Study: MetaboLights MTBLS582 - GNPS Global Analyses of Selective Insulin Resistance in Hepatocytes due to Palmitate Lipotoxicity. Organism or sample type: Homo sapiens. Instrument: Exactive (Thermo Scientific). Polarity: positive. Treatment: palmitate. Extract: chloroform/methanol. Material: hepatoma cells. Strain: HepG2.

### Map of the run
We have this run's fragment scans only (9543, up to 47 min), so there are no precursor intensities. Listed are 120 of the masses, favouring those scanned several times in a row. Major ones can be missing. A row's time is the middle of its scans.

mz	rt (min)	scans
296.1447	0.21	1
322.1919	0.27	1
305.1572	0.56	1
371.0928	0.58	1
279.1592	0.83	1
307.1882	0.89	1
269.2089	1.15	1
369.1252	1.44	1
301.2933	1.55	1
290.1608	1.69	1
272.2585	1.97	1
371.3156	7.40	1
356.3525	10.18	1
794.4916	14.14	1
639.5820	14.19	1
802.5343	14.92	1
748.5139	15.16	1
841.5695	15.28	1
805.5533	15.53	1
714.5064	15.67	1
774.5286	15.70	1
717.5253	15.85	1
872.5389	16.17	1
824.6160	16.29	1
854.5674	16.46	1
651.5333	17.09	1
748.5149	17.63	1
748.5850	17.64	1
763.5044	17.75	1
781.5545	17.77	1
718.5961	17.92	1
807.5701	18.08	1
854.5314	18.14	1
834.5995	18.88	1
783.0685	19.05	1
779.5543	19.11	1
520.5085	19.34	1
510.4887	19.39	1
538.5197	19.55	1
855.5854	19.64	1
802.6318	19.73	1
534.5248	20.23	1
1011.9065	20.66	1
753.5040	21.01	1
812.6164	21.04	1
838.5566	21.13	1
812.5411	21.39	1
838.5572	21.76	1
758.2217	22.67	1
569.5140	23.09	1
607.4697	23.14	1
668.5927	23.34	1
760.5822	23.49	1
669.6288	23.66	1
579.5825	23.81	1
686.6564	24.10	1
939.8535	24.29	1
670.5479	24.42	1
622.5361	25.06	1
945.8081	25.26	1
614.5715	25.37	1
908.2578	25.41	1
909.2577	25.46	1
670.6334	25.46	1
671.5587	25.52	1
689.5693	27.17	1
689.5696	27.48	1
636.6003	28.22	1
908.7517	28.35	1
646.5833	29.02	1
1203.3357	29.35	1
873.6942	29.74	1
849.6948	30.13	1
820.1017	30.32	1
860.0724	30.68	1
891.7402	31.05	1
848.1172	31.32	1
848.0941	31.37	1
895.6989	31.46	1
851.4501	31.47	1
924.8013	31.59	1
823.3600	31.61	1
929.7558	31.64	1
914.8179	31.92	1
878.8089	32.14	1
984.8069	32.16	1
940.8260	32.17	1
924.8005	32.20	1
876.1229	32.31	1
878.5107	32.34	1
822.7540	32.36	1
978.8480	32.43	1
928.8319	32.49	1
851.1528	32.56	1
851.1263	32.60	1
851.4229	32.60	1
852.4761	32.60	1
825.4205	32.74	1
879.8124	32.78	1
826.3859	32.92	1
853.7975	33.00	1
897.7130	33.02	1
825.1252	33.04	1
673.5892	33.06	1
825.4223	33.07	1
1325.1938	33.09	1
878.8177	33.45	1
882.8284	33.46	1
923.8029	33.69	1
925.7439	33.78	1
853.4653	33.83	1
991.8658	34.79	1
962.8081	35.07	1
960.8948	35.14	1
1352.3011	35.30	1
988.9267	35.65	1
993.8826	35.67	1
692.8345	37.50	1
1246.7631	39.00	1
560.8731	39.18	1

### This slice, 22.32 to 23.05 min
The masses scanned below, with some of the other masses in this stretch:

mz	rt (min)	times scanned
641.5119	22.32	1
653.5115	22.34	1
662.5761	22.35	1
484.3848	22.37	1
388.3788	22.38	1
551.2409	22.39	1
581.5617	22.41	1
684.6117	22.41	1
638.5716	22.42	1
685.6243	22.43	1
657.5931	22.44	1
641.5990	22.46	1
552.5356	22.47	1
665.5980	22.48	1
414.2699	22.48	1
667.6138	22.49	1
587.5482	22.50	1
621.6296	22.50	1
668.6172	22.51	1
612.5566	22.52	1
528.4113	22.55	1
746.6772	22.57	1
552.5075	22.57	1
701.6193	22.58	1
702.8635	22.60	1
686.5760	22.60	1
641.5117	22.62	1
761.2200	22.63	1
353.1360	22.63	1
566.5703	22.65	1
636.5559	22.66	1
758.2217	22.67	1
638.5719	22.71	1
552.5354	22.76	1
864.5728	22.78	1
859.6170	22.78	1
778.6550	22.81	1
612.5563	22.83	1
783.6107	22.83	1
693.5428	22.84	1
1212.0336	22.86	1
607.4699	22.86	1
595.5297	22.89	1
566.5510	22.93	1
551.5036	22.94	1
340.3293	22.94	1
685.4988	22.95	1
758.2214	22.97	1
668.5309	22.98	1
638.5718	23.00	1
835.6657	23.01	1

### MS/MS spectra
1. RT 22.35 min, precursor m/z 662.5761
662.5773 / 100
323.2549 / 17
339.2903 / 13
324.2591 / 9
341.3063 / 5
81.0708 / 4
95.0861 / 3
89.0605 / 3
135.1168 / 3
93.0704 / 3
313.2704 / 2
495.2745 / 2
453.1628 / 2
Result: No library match. Formula: undetermined. By mass alone: 95.0861 C7H11+, 93.0704 C7H9+, 89.0605 C4H9O2+, 81.0708 C6H9+.

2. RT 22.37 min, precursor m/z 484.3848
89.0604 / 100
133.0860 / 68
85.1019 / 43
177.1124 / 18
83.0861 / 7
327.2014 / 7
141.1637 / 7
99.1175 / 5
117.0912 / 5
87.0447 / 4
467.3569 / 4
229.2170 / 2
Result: Tentatively CCCCCCCCCCOCCOCCOCCOCCOCCOCCOCCO or a related isomer (C24H50O8, [M+NH4]+). Likely class: Organooxygen compounds.
Annotated peaks:
177.1124 C8H17O4+
141.1637 C10H21+
133.0860 C6H13O3+
117.0912 C6H13O2+
99.1175 C7H15+
89.0604 C4H9O2+
87.0447 C4H7O2+
85.1019 C6H13+
83.0861 C6H11+

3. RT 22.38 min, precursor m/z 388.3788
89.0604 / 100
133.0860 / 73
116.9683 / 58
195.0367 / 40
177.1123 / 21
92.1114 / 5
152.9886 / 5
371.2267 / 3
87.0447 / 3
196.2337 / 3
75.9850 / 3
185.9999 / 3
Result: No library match. Formula: undetermined. By mass alone: 133.0860 C6H13O3+, 89.0604 C4H9O2+.

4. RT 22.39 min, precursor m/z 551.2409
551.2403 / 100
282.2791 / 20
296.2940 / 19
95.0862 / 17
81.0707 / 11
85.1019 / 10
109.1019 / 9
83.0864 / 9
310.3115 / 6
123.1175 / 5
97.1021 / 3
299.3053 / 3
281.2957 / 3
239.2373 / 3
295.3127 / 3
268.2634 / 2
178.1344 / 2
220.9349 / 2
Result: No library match. Formula: undetermined. By mass alone: 123.1175 C9H15+, 109.1019 C8H13+, 97.1021 C7H13+, 95.0862 C7H11+, 85.1019 C6H13+, 83.0864 C6H11+, 81.0707 C6H9+.

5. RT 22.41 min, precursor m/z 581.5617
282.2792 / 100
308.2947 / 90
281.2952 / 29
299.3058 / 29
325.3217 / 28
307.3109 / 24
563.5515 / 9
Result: C36H73N2O3+; most likely C36H72N2O3 as [M+H]+. No structure assigned.

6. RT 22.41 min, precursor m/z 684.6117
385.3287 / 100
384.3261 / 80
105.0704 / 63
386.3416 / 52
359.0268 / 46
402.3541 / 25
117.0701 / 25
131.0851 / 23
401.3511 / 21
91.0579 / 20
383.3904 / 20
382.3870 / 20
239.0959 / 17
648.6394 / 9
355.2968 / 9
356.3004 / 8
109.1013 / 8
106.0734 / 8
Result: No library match. Formula: undetermined. By mass alone: 117.0701 C9H9+, 109.1013 C8H13+, 105.0704 C8H9+.

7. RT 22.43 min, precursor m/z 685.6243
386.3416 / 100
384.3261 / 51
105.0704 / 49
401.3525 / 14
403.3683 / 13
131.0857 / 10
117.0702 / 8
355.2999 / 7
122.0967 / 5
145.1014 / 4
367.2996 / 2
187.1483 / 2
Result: Best ion formula, uncertain: C44H81N2O3+.

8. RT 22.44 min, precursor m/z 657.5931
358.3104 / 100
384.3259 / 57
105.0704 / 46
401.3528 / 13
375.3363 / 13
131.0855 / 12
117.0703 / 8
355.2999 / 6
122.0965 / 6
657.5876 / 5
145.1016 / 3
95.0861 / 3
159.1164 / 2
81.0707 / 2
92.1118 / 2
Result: Best ion formula, uncertain: C42H77N2O3+.

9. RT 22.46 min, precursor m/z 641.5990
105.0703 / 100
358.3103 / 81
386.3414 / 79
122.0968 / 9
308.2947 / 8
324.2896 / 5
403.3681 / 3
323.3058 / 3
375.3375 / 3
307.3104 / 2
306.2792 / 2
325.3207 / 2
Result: C42H77N2O2+; most likely C42H76N2O2 as [M+H]+. No structure assigned.

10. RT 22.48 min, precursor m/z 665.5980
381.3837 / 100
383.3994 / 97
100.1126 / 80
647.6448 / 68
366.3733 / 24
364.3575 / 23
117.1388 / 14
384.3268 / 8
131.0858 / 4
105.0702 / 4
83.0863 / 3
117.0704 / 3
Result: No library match. Formula: undetermined. By mass alone: 117.1388 C6H17N2+, 100.1126 C6H14N+.

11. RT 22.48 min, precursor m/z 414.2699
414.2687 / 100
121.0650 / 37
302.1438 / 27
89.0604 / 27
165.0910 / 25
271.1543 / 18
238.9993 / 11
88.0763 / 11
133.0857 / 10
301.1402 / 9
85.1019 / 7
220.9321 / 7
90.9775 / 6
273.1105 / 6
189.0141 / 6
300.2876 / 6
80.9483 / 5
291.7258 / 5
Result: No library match. Formula: undetermined. By mass alone: 121.0650 C8H9O+, 89.0604 C4H9O2+, 88.0763 C4H10NO+, 85.1019 C6H13+.

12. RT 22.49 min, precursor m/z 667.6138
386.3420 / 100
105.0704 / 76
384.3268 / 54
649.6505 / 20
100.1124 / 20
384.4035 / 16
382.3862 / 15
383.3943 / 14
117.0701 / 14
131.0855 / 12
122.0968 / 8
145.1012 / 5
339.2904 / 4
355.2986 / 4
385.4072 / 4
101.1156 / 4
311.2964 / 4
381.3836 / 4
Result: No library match. Formula: undetermined. By mass alone: 122.0968 C8H12N+, 117.0701 C9H9+, 105.0704 C8H9+, 100.1124 C6H14N+.

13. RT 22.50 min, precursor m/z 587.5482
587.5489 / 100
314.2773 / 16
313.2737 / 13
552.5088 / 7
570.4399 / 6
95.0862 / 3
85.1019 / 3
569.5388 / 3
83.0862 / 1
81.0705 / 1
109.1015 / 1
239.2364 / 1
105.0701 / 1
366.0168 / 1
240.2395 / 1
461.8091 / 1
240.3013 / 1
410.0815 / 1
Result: Composition C36H72N2NaO2+; not identified further. This ion alone may not settle the call.

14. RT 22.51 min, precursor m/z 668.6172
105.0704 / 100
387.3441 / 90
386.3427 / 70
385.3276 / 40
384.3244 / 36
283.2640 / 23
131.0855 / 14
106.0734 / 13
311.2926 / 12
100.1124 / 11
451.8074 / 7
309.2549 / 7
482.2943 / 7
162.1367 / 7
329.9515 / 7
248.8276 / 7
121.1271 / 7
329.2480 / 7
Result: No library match. Formula: undetermined. By mass alone: 131.0855 C10H11+, 105.0704 C8H9+, 100.1124 C6H14N+.

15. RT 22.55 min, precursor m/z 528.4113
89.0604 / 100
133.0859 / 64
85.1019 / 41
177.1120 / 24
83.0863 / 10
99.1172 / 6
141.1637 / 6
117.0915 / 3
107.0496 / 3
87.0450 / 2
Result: Tentatively CCCCCCCCCCOCCOCCOCCOCCOCCOCCOCCOCCO or a related isomer (C26H54O9, [M+NH4]+).
Annotated peaks:
177.1120 C8H17O4+
141.1637 C10H21+
133.0859 C6H13O3+
99.1172 C7H15+
89.0604 C4H9O2+
85.1019 C6H13+
83.0863 C6H11+
Candidates for C26H54O9 [M+NH4]+, with the chance of each:
CCCCCCCCCCOCCOCCOCCOCCOCCOCCOCCOCCO (47%)
CC(C)CCCCCCCOCCOCCOCCOCCOCCOCCOCCOCCO (8%)
CCCCCC(CCC)COCCOCCOCCOCCOCCOCCOCCOCCO (4%)
other (41%)

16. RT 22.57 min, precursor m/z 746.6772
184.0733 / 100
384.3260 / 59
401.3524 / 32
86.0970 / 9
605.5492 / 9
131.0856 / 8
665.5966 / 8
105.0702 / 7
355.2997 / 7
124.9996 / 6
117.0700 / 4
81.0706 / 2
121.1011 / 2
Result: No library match. Formula: undetermined. By mass alone: 131.0856 C10H11+, 105.0702 C8H9+, 86.0970 C5H12N+.

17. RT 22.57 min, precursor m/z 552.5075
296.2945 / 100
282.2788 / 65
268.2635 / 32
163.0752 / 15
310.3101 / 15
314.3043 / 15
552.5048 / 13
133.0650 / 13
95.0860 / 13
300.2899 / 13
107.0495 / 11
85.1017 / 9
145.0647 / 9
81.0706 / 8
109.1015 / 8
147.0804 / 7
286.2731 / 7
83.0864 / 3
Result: Composition C35H67O4+; not identified further. The selected precursor is its M+1 isotope peak.

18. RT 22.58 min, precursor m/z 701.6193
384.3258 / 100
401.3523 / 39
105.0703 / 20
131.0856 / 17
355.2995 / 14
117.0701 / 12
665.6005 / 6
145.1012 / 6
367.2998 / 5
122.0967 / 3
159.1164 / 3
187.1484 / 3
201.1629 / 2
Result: Best ion formula, uncertain: C44H81N2O4+.
Annotated peaks:
665.6005 C44H77N2O2+ (2 H2O lost)
145.1012 C11H13+
131.0856 C10H11+
117.0701 C9H9+
105.0703 C8H9+
Candidates for C44H80N2O4 [M+H]+, with the chance of each:
CCCCCCC(O)CCCCCCCCCCC(=O)NCc1cccc(CNC(=O)CCCCCCCCCCC(O)CCCCCC)c1 (42%)
other (58%)

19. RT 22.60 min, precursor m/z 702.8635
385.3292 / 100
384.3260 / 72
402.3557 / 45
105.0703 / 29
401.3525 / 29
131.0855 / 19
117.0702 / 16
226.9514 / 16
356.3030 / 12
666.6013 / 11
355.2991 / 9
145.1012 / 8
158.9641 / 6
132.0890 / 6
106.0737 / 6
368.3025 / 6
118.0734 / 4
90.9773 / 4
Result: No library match. Formula: undetermined. By mass alone: 117.0702 C9H9+, 105.0703 C8H9+.

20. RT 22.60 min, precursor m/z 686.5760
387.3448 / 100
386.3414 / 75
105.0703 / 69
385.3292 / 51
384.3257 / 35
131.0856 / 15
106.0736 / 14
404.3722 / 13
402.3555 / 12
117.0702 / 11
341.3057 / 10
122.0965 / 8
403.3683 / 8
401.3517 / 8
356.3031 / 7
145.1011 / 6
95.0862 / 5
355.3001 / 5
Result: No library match. Formula: undetermined. By mass alone: 131.0856 C10H11+, 122.0965 C8H12N+, 117.0702 C9H9+, 105.0703 C8H9+, 95.0862 C7H11+.

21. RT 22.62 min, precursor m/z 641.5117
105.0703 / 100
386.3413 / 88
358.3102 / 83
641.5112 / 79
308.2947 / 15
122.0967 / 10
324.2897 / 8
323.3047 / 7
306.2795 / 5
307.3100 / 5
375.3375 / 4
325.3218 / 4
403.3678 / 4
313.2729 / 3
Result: Best ion formula, uncertain: C39H70NaO5+.
Annotated peaks:
641.5112 precursor
105.0703 C8H9+

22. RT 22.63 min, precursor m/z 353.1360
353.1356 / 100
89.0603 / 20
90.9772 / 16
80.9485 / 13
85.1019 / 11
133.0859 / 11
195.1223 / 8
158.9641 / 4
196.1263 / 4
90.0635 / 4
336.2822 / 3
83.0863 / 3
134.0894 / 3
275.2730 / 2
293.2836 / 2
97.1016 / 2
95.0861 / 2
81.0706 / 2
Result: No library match. Formula: undetermined. By mass alone: 97.1016 C7H13+, 95.0861 C7H11+, 89.0603 C4H9O2+, 85.1019 C6H13+, 83.0863 C6H11+, 81.0706 C6H9+.

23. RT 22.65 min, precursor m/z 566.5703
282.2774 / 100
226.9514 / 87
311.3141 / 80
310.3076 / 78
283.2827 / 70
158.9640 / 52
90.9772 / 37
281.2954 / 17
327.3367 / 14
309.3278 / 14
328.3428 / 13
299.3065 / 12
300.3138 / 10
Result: Composition C36H73N2O2+; not identified further. The selected precursor is its M+1 isotope peak.

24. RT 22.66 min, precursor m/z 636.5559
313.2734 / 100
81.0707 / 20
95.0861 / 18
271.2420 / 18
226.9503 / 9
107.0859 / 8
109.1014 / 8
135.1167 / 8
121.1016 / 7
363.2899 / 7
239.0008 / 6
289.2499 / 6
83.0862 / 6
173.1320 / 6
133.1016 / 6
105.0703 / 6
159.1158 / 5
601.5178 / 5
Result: Lipid: DG 16:0_20:3 (C39H70O5, [M+NH4]+). Double-bond positions are not determined.
Annotated peaks:
363.2899 C23H39O3+
135.1167 C10H15+
133.1016 C10H13+
121.1016 C9H13+
109.1014 C8H13+
107.0859 C8H11+
105.0703 C8H9+
95.0861 C7H11+
83.0862 C6H11+
81.0707 C6H9+

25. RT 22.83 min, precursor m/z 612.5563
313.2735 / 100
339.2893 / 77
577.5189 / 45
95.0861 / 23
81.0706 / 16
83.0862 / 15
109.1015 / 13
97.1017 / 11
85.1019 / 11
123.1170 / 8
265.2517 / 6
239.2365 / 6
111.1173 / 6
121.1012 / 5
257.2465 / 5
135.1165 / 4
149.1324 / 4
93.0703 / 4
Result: Level 3: DG 16:0_18:1 | C37H70O5 | [M+NH4]+.
Annotated peaks:
149.1324 C11H17+
135.1165 C10H15+
123.1170 C9H15+
121.1012 C9H13+
111.1173 C8H15+
109.1015 C8H13+
97.1017 C7H13+
95.0861 C7H11+
85.1019 C6H13+
83.0862 C6H11+
81.0706 C6H9+

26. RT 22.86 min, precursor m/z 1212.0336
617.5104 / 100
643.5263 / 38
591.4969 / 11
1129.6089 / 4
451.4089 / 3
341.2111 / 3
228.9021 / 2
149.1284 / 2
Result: Elutes with scan 25, and together they fit one molecule, C37H70O5, as [M+NH4]+ there and [2M+Na]+ here. So this ion is probably C74H140NaO10+.

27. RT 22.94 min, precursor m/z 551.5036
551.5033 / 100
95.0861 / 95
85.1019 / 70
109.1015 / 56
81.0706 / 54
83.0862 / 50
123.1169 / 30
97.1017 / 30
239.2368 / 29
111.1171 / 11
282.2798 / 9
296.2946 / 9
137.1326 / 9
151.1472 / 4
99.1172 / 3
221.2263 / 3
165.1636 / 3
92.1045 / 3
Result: Composition C35H67O4+; not identified further.
Annotated peaks:
551.5033 precursor
137.1326 C10H17+
123.1169 C9H15+
111.1171 C8H15+
109.1015 C8H13+
97.1017 C7H13+
95.0861 C7H11+
85.1019 C6H13+
83.0862 C6H11+
81.0706 C6H9+

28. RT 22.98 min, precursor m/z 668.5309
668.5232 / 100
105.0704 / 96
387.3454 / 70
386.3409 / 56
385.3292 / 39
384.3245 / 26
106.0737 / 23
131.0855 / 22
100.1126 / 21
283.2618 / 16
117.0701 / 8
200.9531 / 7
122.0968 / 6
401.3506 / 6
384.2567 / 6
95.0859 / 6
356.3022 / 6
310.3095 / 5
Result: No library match. Formula: undetermined. By mass alone: 122.0968 C8H12N+, 117.0701 C9H9+, 105.0704 C8H9+, 100.1126 C6H14N+, 95.0859 C7H11+.

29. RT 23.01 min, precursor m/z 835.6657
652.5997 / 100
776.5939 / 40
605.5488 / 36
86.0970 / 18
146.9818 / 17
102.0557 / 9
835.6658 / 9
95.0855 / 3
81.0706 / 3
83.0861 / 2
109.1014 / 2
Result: Composition C47H93N2NaO6P+; not identified further.

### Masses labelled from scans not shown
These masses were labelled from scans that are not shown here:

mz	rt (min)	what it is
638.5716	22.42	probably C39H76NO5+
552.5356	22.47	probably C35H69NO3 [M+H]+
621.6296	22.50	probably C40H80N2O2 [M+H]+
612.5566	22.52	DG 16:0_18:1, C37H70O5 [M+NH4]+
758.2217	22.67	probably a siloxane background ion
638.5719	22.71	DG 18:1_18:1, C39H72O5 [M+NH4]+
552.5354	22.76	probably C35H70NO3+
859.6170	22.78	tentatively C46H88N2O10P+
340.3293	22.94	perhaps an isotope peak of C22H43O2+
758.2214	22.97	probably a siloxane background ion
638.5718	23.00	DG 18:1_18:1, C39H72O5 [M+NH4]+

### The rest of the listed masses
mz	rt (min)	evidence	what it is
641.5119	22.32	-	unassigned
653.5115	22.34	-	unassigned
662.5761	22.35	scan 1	unassigned
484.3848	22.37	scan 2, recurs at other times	tentatively CCCCCCCCCCOCCOCCOCCOCCOCCOCCOCCO or an isomer, C24H50O8 [M+NH4]+, usually a lab contaminant (perhaps background, or a peak's tail)
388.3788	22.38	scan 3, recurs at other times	unassigned (perhaps background, or a peak's tail)
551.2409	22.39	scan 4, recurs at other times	unassigned (perhaps background, or a peak's tail)
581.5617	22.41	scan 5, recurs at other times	probably C36H72N2O3 [M+H]+ (perhaps background, or a peak's tail)
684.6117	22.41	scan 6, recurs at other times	unassigned (perhaps background, or a peak's tail)
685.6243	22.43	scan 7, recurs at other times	tentatively C44H81N2O3+ (perhaps background, or a peak's tail)
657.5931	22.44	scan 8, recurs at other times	tentatively C42H77N2O3+ (perhaps background, or a peak's tail)
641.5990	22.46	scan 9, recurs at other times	probably C42H76N2O2 [M+H]+ (perhaps background, or a peak's tail)
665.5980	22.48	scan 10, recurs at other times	unassigned (perhaps background, or a peak's tail)
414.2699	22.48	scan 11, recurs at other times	unassigned (perhaps background, or a peak's tail)
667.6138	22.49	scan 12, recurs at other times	unassigned (perhaps background, or a peak's tail)
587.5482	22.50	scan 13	probably C36H72N2NaO2+
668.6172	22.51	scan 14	unassigned
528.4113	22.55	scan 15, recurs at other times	tentatively CCCCCCCCCCOCCOCCOCCOCCOCCOCCOCCOCCO or an isomer, C26H54O9 [M+NH4]+, usually a lab contaminant (perhaps background, or a peak's tail)
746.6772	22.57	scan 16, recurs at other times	unassigned (perhaps background, or a peak's tail)
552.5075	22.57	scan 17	perhaps an isotope peak of C35H67O4+
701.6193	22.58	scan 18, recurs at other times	tentatively C44H81N2O4+ (perhaps background, or a peak's tail)
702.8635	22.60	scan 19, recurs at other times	unassigned (perhaps background, or a peak's tail)
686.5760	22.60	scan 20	unassigned
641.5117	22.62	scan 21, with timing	probably [M+Na]+ of the molecule that gives 636.5559 (DG 16:0_20:3)
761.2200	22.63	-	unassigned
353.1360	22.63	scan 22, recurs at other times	unassigned (perhaps background, or a peak's tail)
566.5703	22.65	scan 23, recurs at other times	perhaps an isotope peak of C36H73N2O2+ (perhaps background, or a peak's tail)
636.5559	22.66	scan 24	DG 16:0_20:3, C39H70O5 [M+NH4]+
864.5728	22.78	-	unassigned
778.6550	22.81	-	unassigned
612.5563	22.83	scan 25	DG 16:0_18:1, C37H70O5 [M+NH4]+
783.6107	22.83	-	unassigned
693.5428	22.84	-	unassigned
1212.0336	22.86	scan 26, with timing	probably [2M+Na]+ of the molecule that gives 612.5563 (DG 16:0_18:1)
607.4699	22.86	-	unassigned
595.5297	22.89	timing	probably [M+H]+ of the molecule that gives 612.5563 (DG 16:0_18:1)
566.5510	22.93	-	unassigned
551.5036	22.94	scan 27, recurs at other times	C35H67O4+ (perhaps background, or a peak's tail)
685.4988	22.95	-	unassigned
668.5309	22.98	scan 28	unassigned
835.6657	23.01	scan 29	probably C47H93N2NaO6P+

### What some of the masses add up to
- At 22.66 min, 2 masses probably come from one molecule, DG 16:0_20:3 (C39H70O5): 636.5559 [M+NH4]+ and 641.5117 [M+Na]+.
- At 22.83 min, 3 masses probably come from one molecule, DG 16:0_18:1 (C37H70O5): 612.5563 [M+NH4]+, 595.5297 [M+H]+ and 1212.0336 [2M+Na]+.